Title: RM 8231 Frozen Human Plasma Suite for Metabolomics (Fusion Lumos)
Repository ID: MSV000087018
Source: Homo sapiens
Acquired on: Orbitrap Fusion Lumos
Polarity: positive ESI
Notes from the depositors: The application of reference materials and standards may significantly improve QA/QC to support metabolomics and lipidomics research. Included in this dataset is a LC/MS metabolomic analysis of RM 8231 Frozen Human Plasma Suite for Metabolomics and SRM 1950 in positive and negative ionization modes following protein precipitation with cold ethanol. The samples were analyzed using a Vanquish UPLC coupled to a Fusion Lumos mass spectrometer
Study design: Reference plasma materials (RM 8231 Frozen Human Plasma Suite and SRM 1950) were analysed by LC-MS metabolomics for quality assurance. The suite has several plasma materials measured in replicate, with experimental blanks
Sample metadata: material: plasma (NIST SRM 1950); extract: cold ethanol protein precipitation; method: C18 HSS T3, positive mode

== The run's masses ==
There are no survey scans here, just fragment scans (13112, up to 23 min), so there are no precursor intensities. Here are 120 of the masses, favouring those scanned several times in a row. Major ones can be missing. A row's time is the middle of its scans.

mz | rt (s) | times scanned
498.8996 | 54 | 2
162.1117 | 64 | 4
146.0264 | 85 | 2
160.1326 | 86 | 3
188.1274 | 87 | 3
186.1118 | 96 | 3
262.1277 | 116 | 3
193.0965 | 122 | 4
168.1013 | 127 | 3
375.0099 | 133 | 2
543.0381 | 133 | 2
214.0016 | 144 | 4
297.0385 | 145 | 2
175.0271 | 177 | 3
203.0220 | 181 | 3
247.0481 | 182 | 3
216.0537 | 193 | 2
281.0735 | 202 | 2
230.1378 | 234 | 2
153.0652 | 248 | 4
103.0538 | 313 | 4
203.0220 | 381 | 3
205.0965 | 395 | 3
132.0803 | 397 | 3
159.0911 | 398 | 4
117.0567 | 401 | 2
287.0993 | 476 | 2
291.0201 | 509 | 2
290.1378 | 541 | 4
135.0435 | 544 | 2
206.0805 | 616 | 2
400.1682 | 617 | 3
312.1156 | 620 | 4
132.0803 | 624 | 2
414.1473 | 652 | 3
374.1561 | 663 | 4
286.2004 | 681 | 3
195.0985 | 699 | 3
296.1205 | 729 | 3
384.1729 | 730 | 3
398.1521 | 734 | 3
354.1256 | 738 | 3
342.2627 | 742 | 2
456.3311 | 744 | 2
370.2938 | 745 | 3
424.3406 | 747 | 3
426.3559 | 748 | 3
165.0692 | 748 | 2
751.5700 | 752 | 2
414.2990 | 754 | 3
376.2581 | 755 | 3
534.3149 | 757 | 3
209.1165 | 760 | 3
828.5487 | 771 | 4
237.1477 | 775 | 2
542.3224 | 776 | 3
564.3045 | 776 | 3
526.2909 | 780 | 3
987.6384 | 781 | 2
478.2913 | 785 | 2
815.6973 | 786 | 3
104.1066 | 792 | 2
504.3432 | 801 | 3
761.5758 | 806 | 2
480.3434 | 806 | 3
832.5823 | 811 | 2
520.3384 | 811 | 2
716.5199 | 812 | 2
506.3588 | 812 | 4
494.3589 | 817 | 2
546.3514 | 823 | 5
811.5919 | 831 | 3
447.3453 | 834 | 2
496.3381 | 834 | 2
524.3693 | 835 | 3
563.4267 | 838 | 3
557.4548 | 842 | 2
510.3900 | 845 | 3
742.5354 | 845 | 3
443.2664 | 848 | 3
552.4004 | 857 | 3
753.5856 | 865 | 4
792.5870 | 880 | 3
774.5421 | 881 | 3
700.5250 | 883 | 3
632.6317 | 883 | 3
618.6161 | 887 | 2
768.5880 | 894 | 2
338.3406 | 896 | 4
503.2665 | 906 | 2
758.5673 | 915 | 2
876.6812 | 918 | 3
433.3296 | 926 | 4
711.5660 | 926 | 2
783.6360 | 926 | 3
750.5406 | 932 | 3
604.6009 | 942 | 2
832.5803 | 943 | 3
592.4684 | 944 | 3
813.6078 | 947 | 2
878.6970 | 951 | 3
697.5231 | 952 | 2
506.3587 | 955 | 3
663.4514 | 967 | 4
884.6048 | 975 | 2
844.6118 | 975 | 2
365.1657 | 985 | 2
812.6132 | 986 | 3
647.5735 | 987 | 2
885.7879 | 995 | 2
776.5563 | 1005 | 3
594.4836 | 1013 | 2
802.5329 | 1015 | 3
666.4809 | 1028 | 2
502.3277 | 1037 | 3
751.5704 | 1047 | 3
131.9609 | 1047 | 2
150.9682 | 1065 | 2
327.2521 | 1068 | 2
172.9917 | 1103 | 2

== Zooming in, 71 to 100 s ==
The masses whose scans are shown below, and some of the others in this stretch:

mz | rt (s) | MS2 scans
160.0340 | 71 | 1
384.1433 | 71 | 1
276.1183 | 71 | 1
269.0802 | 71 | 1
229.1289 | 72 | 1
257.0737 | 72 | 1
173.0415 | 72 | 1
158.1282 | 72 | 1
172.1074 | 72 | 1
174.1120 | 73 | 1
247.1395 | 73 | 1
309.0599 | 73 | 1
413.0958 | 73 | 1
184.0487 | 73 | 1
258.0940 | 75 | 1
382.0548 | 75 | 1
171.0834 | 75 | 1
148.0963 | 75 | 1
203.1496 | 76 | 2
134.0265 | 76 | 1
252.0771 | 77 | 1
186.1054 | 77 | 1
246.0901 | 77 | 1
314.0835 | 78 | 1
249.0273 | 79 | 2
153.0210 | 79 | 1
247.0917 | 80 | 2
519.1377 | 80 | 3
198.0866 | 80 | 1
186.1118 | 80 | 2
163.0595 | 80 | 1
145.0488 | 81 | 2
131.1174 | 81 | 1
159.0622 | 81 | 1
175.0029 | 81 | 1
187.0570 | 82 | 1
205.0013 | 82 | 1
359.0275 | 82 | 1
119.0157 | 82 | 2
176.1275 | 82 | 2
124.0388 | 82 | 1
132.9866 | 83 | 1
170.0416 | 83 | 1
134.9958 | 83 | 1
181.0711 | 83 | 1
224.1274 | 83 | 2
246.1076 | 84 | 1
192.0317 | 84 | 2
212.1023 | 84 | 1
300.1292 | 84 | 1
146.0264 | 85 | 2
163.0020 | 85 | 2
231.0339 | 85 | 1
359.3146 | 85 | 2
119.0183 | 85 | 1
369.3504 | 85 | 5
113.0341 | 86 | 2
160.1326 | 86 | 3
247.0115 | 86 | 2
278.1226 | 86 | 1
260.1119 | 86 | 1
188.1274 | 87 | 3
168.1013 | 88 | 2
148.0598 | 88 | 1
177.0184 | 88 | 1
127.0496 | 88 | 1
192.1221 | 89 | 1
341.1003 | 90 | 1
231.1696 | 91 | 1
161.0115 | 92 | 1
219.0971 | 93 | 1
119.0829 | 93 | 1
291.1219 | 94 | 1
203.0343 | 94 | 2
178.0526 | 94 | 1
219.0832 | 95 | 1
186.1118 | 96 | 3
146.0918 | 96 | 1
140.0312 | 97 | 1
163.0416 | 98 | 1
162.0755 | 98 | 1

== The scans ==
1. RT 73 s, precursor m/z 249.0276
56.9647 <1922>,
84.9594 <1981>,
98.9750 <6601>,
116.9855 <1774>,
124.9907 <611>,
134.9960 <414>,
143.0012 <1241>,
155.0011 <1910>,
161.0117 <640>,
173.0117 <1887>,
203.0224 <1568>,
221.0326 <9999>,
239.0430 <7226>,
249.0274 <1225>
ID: Probably not a sample metabolite as such: calcium adduct ion, CaC7H13O7+.

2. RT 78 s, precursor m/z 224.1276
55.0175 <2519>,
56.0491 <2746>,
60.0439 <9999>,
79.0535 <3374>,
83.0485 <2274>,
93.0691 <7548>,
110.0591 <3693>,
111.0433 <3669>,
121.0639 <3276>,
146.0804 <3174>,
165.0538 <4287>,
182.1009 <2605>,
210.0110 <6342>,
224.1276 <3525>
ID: Ion formula probably C12H18NO3+.
Peak assignments: 224.1276 = precursor | 165.0538 = C9H9O3+ | 146.0804 = C6H12NO3+ | 121.0639 = C8H9O+ | 111.0433 = C6H7O2+ | 110.0591 = C6H8NO+ | 93.0691 = C7H9+ | 83.0485 = C5H7O+ | 79.0535 = C6H7+ | 60.0439 = C2H6NO+ | 56.0491 = C3H6N+ | 55.0175 = C3H3O+

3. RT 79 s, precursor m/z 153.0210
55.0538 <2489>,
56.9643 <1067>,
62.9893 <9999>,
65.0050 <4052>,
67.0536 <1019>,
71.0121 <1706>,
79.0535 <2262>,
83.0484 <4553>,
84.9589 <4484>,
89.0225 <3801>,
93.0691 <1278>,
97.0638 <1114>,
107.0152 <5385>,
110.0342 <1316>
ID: Likely formula C4H8O4S ([M+H]+, ion C4H9O4S+).
Candidates for C4H8O4S [M+H]+, with the chance of each: 2-hydroxy-3-methylsulfinylpropanoic acid, C[S+]([O-])CC(O)C(=O)O (in silico) (0.20) | not listed (0.80)
Peak assignments: 107.0152 = C3H7O2S+ | 89.0225 = C3H5O3+ | 71.0121 = C3H3O2+ | 65.0050 = CH5OS+ | 62.9893 = CH3OS+ | 55.0538 = C4H7+

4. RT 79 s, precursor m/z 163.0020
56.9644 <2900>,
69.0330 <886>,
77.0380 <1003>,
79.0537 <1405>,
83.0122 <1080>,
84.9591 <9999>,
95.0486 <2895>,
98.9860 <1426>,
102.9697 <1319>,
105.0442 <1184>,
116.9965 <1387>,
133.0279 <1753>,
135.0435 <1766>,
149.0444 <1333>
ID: Probably not a sample metabolite as such: calcium adduct ion, CaC2H7N2O4+.

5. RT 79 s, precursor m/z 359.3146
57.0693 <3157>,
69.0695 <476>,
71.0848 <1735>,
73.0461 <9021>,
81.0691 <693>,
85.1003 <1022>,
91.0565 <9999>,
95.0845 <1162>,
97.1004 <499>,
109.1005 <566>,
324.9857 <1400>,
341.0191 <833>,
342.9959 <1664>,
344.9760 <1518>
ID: The ion is C21H43O4+. Some main peaks are unassigned, so the spectrum may be mixed.

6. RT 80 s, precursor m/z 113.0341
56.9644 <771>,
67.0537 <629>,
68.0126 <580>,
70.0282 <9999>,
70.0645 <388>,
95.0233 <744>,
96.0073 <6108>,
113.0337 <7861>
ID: Tentatively Uracil, O=c1cc[nH]c(=O)[nH]1 (C4H4N2O2, [M+H]+). Likely class: Diazines.
Candidates for C4H4N2O2 [M+H]+, with the chance of each: Uracil, O=c1cc[nH]c(=O)[nH]1 (0.61) | not listed (0.39)
Peak assignments: 113.0337 = precursor | 96.0073 = C4H2NO2+ | 95.0233 = C4H3N2O+ | 70.0282 = C3H4NO+ | 68.0126 = C3H2NO+

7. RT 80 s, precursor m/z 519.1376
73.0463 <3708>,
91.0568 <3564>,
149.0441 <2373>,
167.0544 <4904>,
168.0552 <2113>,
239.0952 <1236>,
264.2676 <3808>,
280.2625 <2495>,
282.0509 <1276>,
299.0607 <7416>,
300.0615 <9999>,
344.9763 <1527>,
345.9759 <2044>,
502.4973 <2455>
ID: Likely siloxane background ion. This scan alone may not settle the call.

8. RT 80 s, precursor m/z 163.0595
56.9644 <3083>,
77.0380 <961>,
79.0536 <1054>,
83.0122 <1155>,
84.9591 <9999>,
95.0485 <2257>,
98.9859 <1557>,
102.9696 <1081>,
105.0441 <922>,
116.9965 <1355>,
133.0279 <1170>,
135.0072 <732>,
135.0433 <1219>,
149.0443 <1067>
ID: Ion formula probably C6H11O5+. Some main peaks are unassigned, so the spectrum may be mixed.

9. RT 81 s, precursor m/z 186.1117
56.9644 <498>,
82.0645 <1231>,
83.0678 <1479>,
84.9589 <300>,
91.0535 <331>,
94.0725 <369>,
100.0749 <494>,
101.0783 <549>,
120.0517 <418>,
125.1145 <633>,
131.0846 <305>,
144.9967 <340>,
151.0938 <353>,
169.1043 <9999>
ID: The ion is C9H16NO3+. This scan alone may not settle the call. Some main peaks are unassigned, so the spectrum may be mixed.

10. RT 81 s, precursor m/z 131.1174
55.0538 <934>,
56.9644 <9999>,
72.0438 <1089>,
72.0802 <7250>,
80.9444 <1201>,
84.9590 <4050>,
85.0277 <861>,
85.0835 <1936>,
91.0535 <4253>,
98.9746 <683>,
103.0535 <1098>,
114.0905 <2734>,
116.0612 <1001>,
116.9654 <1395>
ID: The ion is C6H15N2O+. Some main peaks are unassigned, so the spectrum may be mixed.

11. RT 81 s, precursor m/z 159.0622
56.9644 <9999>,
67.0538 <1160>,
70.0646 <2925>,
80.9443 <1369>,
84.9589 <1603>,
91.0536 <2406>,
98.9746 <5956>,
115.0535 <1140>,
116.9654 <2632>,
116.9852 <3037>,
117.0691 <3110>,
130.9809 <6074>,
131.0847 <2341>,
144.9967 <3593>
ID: No formula scored well. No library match.

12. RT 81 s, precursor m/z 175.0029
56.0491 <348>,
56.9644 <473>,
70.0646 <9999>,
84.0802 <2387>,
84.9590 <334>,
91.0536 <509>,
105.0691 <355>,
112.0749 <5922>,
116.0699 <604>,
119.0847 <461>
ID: Elutes with scan 3, and the two masses fit one molecule, C4H8O4S, as [M+H]+ there and [M+Na]+ here. Without that clue: No formula scored well. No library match.

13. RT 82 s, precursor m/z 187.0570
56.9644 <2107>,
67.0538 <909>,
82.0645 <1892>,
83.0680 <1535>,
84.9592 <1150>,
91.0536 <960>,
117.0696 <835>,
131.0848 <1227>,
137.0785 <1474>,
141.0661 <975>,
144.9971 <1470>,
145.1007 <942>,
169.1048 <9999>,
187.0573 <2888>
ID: Ion formula probably C6H12NaO5+. This spectrum alone may not be enough to confirm it. Some main peaks are unassigned, so the spectrum may be mixed.

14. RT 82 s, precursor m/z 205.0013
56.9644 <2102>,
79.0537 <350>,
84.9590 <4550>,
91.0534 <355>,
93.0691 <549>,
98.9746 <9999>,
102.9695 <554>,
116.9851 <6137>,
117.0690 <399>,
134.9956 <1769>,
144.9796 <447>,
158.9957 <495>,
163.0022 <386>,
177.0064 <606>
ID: Probably not a sample metabolite as such: calcium adduct ion, CaC5H9O6+.

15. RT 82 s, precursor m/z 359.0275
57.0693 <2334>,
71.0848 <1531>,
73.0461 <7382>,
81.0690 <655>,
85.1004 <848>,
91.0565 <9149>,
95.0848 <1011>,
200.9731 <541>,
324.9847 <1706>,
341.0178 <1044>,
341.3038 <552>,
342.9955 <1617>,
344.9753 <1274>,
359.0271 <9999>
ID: Low-mass fragments fit 95.0848 C7H11+, 85.1004 C6H13+, 81.0690 C6H9+, 71.0848 C5H11+, 57.0693 C4H9+. No formula scored well. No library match.

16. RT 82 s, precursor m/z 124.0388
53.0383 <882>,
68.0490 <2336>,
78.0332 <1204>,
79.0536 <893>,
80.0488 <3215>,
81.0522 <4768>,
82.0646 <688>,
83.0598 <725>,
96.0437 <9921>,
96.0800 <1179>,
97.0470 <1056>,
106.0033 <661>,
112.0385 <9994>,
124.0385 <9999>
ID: Likely formula C6H5NO2 ([M+H]+, ion C6H6NO2+).
Peak assignments: 124.0385 = precursor | 96.0437 = C5H6NO+ | 80.0488 = C5H6N+ | 78.0332 = C5H4N+ | 68.0490 = C4H6N+ | 53.0383 = C4H5+

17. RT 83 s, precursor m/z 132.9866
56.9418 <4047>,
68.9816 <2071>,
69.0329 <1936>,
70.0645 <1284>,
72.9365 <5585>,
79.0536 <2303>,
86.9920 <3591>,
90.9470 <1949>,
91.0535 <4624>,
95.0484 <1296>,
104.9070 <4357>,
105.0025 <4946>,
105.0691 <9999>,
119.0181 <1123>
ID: No formula scored well. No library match.

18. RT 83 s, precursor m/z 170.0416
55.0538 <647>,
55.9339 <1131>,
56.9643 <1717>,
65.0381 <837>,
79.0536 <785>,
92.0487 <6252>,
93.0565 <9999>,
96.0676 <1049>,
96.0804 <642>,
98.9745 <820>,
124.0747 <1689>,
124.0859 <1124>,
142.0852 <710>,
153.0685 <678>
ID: The ion is C5H9NNaO4+. Another ion of the same compound would help confirm this.

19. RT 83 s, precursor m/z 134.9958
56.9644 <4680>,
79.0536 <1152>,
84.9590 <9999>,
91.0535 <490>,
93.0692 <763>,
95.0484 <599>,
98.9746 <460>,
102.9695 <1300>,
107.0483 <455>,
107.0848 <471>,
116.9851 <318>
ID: Probably not a sample metabolite as such: calcium adduct ion, CaC2H7O4+.

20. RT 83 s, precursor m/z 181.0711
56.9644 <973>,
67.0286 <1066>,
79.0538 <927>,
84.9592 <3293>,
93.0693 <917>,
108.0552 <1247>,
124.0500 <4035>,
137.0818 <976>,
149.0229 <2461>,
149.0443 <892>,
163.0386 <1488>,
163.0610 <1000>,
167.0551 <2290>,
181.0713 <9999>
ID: Likely formula C7H8N4O2 ([M+H]+, ion C7H9N4O2+). Likely class: Imidazopyrimidines.
Candidates for C7H8N4O2 [M+H]+, with the chance of each: Paraxanthine, Cn1c(O)nc2ncn(C)c2c1=O (0.22) | Theophylline, Cn1c(=O)c2[nH]cnc2n(C)c1=O (0.15) | Theobromine, Cn1cnc2c1c(=O)[nH]c(=O)n2C (0.05) | not listed (0.58)
Peak assignments: 181.0713 = precursor | 167.0551 = C6H7N4O2+ | 163.0610 = C7H7N4O+ | 149.0443 = C6H5N4O+ | 137.0818 = C6H9N4+ | 124.0500 = C5H6N3O+ | 108.0552 = C5H6N3+ | 67.0286 = C3H3N2+

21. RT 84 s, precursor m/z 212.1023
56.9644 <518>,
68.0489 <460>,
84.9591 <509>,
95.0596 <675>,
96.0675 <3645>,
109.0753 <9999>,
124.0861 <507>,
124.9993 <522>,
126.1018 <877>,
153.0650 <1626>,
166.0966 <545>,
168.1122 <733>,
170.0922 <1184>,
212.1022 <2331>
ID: [M+H]+ of C9H13N3O3, probably N-Acetyl-3-methylhistidine, CC(=O)NC(Cc1cncn1C)C(=O)O. Likely class: Carboxylic acids and derivatives.
Candidates for C9H13N3O3 [M+H]+, with the chance of each: N-Acetyl-3-methylhistidine, CC(=O)NC(Cc1cncn1C)C(=O)O (0.77) | N-Acetyl-1-methyl-histidine, CC(=O)NC(Cc1cn(C)cn1)C(=O)O (0.03) | not listed (0.20)
Peak assignments: 212.1022 = precursor | 168.1122 = C8H14N3O+ | 166.0966 = C8H12N3O+ | 153.0650 = C7H9N2O2+ | 126.1018 = C6H12N3+ | 124.0861 = C6H10N3+ | 109.0753 = C6H9N2+ | 95.0596 = C5H7N2+ | 68.0489 = C4H6N+

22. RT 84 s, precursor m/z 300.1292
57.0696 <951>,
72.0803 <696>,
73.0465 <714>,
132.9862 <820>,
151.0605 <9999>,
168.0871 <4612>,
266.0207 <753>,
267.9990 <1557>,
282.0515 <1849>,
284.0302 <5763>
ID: Losses from the precursor: C5H8O4 to 168.0871. Low-mass fragments fit 168.0871 C6H10N5O+, 151.0605 C6H7N4O+, 72.0803 C4H10N+, 57.0696 C4H9+. No formula scored well. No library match.

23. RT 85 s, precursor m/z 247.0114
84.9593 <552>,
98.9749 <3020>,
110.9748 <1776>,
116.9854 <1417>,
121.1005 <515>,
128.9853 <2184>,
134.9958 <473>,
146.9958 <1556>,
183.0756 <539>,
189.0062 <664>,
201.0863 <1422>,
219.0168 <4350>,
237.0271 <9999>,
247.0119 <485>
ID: Probably not a sample metabolite as such: calcium adduct ion, CaC7H11O7+.

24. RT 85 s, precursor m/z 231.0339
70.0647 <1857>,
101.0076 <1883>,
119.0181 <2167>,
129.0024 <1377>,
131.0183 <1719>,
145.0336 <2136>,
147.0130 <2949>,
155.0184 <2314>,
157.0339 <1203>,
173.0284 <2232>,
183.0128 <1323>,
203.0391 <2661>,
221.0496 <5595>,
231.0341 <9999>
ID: Losses from the precursor: CO to 203.0391, C2H2O3 to 157.0339, C3H2O3 to 145.0336. No formula scored well. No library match.

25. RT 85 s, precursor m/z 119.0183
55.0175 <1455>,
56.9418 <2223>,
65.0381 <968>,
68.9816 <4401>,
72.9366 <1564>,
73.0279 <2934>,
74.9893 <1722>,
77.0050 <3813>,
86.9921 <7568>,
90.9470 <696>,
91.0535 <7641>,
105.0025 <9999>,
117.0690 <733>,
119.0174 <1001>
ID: Probably not a sample metabolite as such: magnesium adduct ion, MgC2H7O4+.

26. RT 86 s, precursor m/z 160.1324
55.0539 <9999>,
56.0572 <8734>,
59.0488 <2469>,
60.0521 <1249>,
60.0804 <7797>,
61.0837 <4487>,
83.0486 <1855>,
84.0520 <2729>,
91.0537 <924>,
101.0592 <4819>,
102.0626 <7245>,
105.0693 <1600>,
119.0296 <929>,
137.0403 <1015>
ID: The ion is C8H18NO2+. Some main peaks are unassigned, so the spectrum may be mixed.

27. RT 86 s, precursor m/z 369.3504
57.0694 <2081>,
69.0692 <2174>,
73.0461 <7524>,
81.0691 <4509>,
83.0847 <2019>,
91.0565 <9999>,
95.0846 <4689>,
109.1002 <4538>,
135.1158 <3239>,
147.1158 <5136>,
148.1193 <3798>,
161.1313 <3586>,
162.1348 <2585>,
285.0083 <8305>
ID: The ion is C27H45+. Likely class: Steroids and steroid derivatives. This scan alone may not settle the call.
Candidates, with the chance of each: Cholestan-3-One, CC(C)CCCC(C)C1CCC2C3CCC4CC(=O)CCC4(C)C3CCC12C as [M+H-H2O]+ (0.16) | 5-beta-cholestan-3-beta,6-beta-diol, CC(C)CCCC(C)C1CCC2C3CC(O)C4CC(O)CCC4(C)C3CCC12C as [M+H-2H2O]+ (0.06) | 5beta-cholestane-3alpha,7alpha-diol, CC(C)CCCC(C)C1CCC2C3C(O)CC4CC(O)CCC4(C)C3CCC12C as [M+H-2H2O]+ (0.06) | 5alpha-Hydroxycholesterol, CC(C)CCCC(C)C1CCC2C3CCC4(O)CC(O)CCC4(C)C3CCC12C as [M+H-2H2O]+ (0.05) | CC(C)CCCC(C)C1CCC2C3CCC4CC(O)CC(O)C4(C)C3CCC12C as [M+H-2H2O]+ (0.05) | not listed (0.62)
Peak assignments: 161.1313 = C12H17+ | 147.1158 = C11H15+ | 135.1158 = C10H15+ | 109.1002 = C8H13+ | 95.0846 = C7H11+ | 83.0847 = C6H11+ | 81.0691 = C6H9+ | 69.0692 = C5H9+ | 57.0694 = C4H9+

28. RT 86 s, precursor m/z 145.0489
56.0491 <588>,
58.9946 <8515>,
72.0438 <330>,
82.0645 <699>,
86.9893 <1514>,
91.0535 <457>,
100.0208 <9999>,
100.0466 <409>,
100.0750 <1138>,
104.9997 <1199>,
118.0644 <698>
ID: Ion formula probably C6H9O4+. This scan alone may not settle the call. Some main peaks are unassigned, so the spectrum may be mixed.

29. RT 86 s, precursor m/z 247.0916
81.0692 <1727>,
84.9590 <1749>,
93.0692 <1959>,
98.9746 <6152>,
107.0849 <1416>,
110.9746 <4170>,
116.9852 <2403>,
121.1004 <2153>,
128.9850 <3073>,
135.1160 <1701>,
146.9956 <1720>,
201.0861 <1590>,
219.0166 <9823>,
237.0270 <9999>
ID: Ion formula probably C9H15N2O6+. This scan alone may not settle the call. Some main peaks are unassigned, so the spectrum may be mixed.

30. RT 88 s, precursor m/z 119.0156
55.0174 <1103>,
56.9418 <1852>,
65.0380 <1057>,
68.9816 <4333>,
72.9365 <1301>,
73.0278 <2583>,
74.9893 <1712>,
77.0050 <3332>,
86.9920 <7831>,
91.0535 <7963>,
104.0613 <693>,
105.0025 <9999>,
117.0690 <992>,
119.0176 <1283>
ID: Ion formula probably C4H7O2S+. Another ion of the same compound would help confirm this. Some main peaks are unassigned, so the spectrum may be mixed.

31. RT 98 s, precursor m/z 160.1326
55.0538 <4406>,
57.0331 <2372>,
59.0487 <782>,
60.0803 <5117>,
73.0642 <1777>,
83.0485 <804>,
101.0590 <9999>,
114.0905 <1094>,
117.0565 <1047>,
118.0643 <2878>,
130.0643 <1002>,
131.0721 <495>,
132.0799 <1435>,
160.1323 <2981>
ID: The ion is C8H18NO2+.
Peak assignments: 160.1323 = precursor | 114.0905 = C6H12NO+ | 101.0590 = C5H9O2+ | 83.0485 = C5H7O+ | 73.0642 = C4H9O+ | 60.0803 = C3H10N+ | 59.0487 = C3H7O+ | 57.0331 = C3H5O+ | 55.0538 = C4H7+

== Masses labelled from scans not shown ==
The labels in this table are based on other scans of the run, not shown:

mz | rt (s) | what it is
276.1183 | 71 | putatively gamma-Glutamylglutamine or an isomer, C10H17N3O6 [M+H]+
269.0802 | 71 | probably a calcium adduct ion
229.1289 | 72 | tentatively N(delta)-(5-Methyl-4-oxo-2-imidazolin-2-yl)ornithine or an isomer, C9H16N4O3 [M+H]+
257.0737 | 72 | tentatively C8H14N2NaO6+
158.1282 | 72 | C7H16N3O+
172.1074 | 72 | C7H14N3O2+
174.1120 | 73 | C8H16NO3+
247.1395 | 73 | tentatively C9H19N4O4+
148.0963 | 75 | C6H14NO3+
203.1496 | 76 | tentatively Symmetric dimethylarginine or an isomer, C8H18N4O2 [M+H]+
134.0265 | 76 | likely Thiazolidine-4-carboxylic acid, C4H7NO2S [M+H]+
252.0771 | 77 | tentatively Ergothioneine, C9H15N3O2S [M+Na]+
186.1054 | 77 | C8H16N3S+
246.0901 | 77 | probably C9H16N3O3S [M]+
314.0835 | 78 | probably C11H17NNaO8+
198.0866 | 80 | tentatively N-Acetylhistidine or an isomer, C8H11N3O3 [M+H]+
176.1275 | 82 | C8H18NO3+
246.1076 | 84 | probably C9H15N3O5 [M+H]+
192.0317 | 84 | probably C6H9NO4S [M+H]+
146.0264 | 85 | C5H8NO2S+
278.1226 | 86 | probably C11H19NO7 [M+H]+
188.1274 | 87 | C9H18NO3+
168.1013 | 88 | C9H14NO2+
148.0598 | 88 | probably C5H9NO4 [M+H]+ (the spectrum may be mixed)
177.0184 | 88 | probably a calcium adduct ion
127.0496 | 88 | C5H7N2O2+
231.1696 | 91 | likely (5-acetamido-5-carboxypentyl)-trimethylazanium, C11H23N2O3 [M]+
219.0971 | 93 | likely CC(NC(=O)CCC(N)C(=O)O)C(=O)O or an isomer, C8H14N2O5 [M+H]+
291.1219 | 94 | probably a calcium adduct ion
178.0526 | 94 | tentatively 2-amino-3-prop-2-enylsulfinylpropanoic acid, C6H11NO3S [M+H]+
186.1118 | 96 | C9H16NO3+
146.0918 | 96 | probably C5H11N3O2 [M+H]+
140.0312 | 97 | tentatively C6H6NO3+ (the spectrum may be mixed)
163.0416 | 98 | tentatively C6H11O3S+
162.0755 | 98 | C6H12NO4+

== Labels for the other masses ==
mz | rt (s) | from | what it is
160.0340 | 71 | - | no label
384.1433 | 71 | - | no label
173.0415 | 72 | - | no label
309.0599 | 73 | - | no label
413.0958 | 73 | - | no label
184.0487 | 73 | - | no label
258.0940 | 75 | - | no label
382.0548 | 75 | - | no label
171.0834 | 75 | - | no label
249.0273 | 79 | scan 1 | probably a calcium adduct ion
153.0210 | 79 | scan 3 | probably C4H8O4S [M+H]+
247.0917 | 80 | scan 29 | tentatively C9H15N2O6+ (the spectrum may be mixed)
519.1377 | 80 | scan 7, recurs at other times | probably a siloxane background ion (perhaps background, or a peak's tail)
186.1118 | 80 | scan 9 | probably C9H16NO3+ (the spectrum may be mixed)
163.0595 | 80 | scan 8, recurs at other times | tentatively C6H11O5+ (the spectrum may be mixed) (perhaps background, or a peak's tail)
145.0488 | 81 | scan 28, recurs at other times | tentatively C6H9O4+ (the spectrum may be mixed) (perhaps background, or a peak's tail)
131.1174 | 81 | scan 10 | probably C6H15N2O+ (the spectrum may be mixed)
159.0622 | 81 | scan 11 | no label
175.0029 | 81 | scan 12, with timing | probably [M+Na]+ of the molecule that gives 153.0210 (C4H8O4S)
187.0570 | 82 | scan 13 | tentatively C6H12NaO5+ (the spectrum may be mixed)
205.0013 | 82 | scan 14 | probably a calcium adduct ion
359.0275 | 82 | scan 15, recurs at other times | no label (perhaps background, or a peak's tail)
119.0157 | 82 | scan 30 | tentatively C4H7O2S+ (the spectrum may be mixed)
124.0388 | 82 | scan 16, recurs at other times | probably C6H5NO2 [M+H]+ (perhaps background, or a peak's tail)
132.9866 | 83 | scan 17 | no label
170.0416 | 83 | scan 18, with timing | probably [M+Na]+ of the molecule that gives 148.0598 (C5H9NO4)
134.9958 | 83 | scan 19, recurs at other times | probably a calcium adduct ion (perhaps background, or a peak's tail)
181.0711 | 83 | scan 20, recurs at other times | probably C7H8N4O2 [M+H]+ (perhaps background, or a peak's tail)
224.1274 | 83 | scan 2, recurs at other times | tentatively C12H18NO3+ (perhaps background, or a peak's tail)
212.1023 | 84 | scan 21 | likely N-Acetyl-3-methylhistidine, C9H13N3O3 [M+H]+
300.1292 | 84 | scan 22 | no label
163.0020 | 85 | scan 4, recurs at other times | probably a calcium adduct ion (perhaps background, or a peak's tail)
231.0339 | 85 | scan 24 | no label
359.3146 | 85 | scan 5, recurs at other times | probably C21H43O4+ (the spectrum may be mixed) (perhaps background, or a peak's tail)
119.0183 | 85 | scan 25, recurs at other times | probably a magnesium adduct ion (perhaps background, or a peak's tail)
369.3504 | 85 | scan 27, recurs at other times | probably C27H45+ (perhaps background, or a peak's tail)
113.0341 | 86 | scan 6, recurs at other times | tentatively Uracil, C4H4N2O2 [M+H]+ (perhaps background, or a peak's tail)
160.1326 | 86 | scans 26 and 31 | probably C8H18NO2+ (the spectrum may be mixed)
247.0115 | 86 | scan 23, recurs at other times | probably a calcium adduct ion (perhaps background, or a peak's tail)
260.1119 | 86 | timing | probably [M+H-H2O]+ of the molecule that gives 278.1226 (C11H19NO7)
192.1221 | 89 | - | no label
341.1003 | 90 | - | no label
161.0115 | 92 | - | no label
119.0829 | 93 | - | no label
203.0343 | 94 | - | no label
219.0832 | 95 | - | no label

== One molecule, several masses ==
- At 79 s, 2 masses probably come from one molecule, C4H8O4S: 153.0210 [M+H]+ and 175.0029 [M+Na]+.
- At 86 s, 2 masses probably come from one molecule, C11H19NO7: 278.1226 [M+H]+ and 260.1119 [M+H-H2O]+.
- At 88 s, 2 masses probably come from one molecule, C5H9NO4: 148.0598 [M+H]+ and 170.0416 [M+Na]+.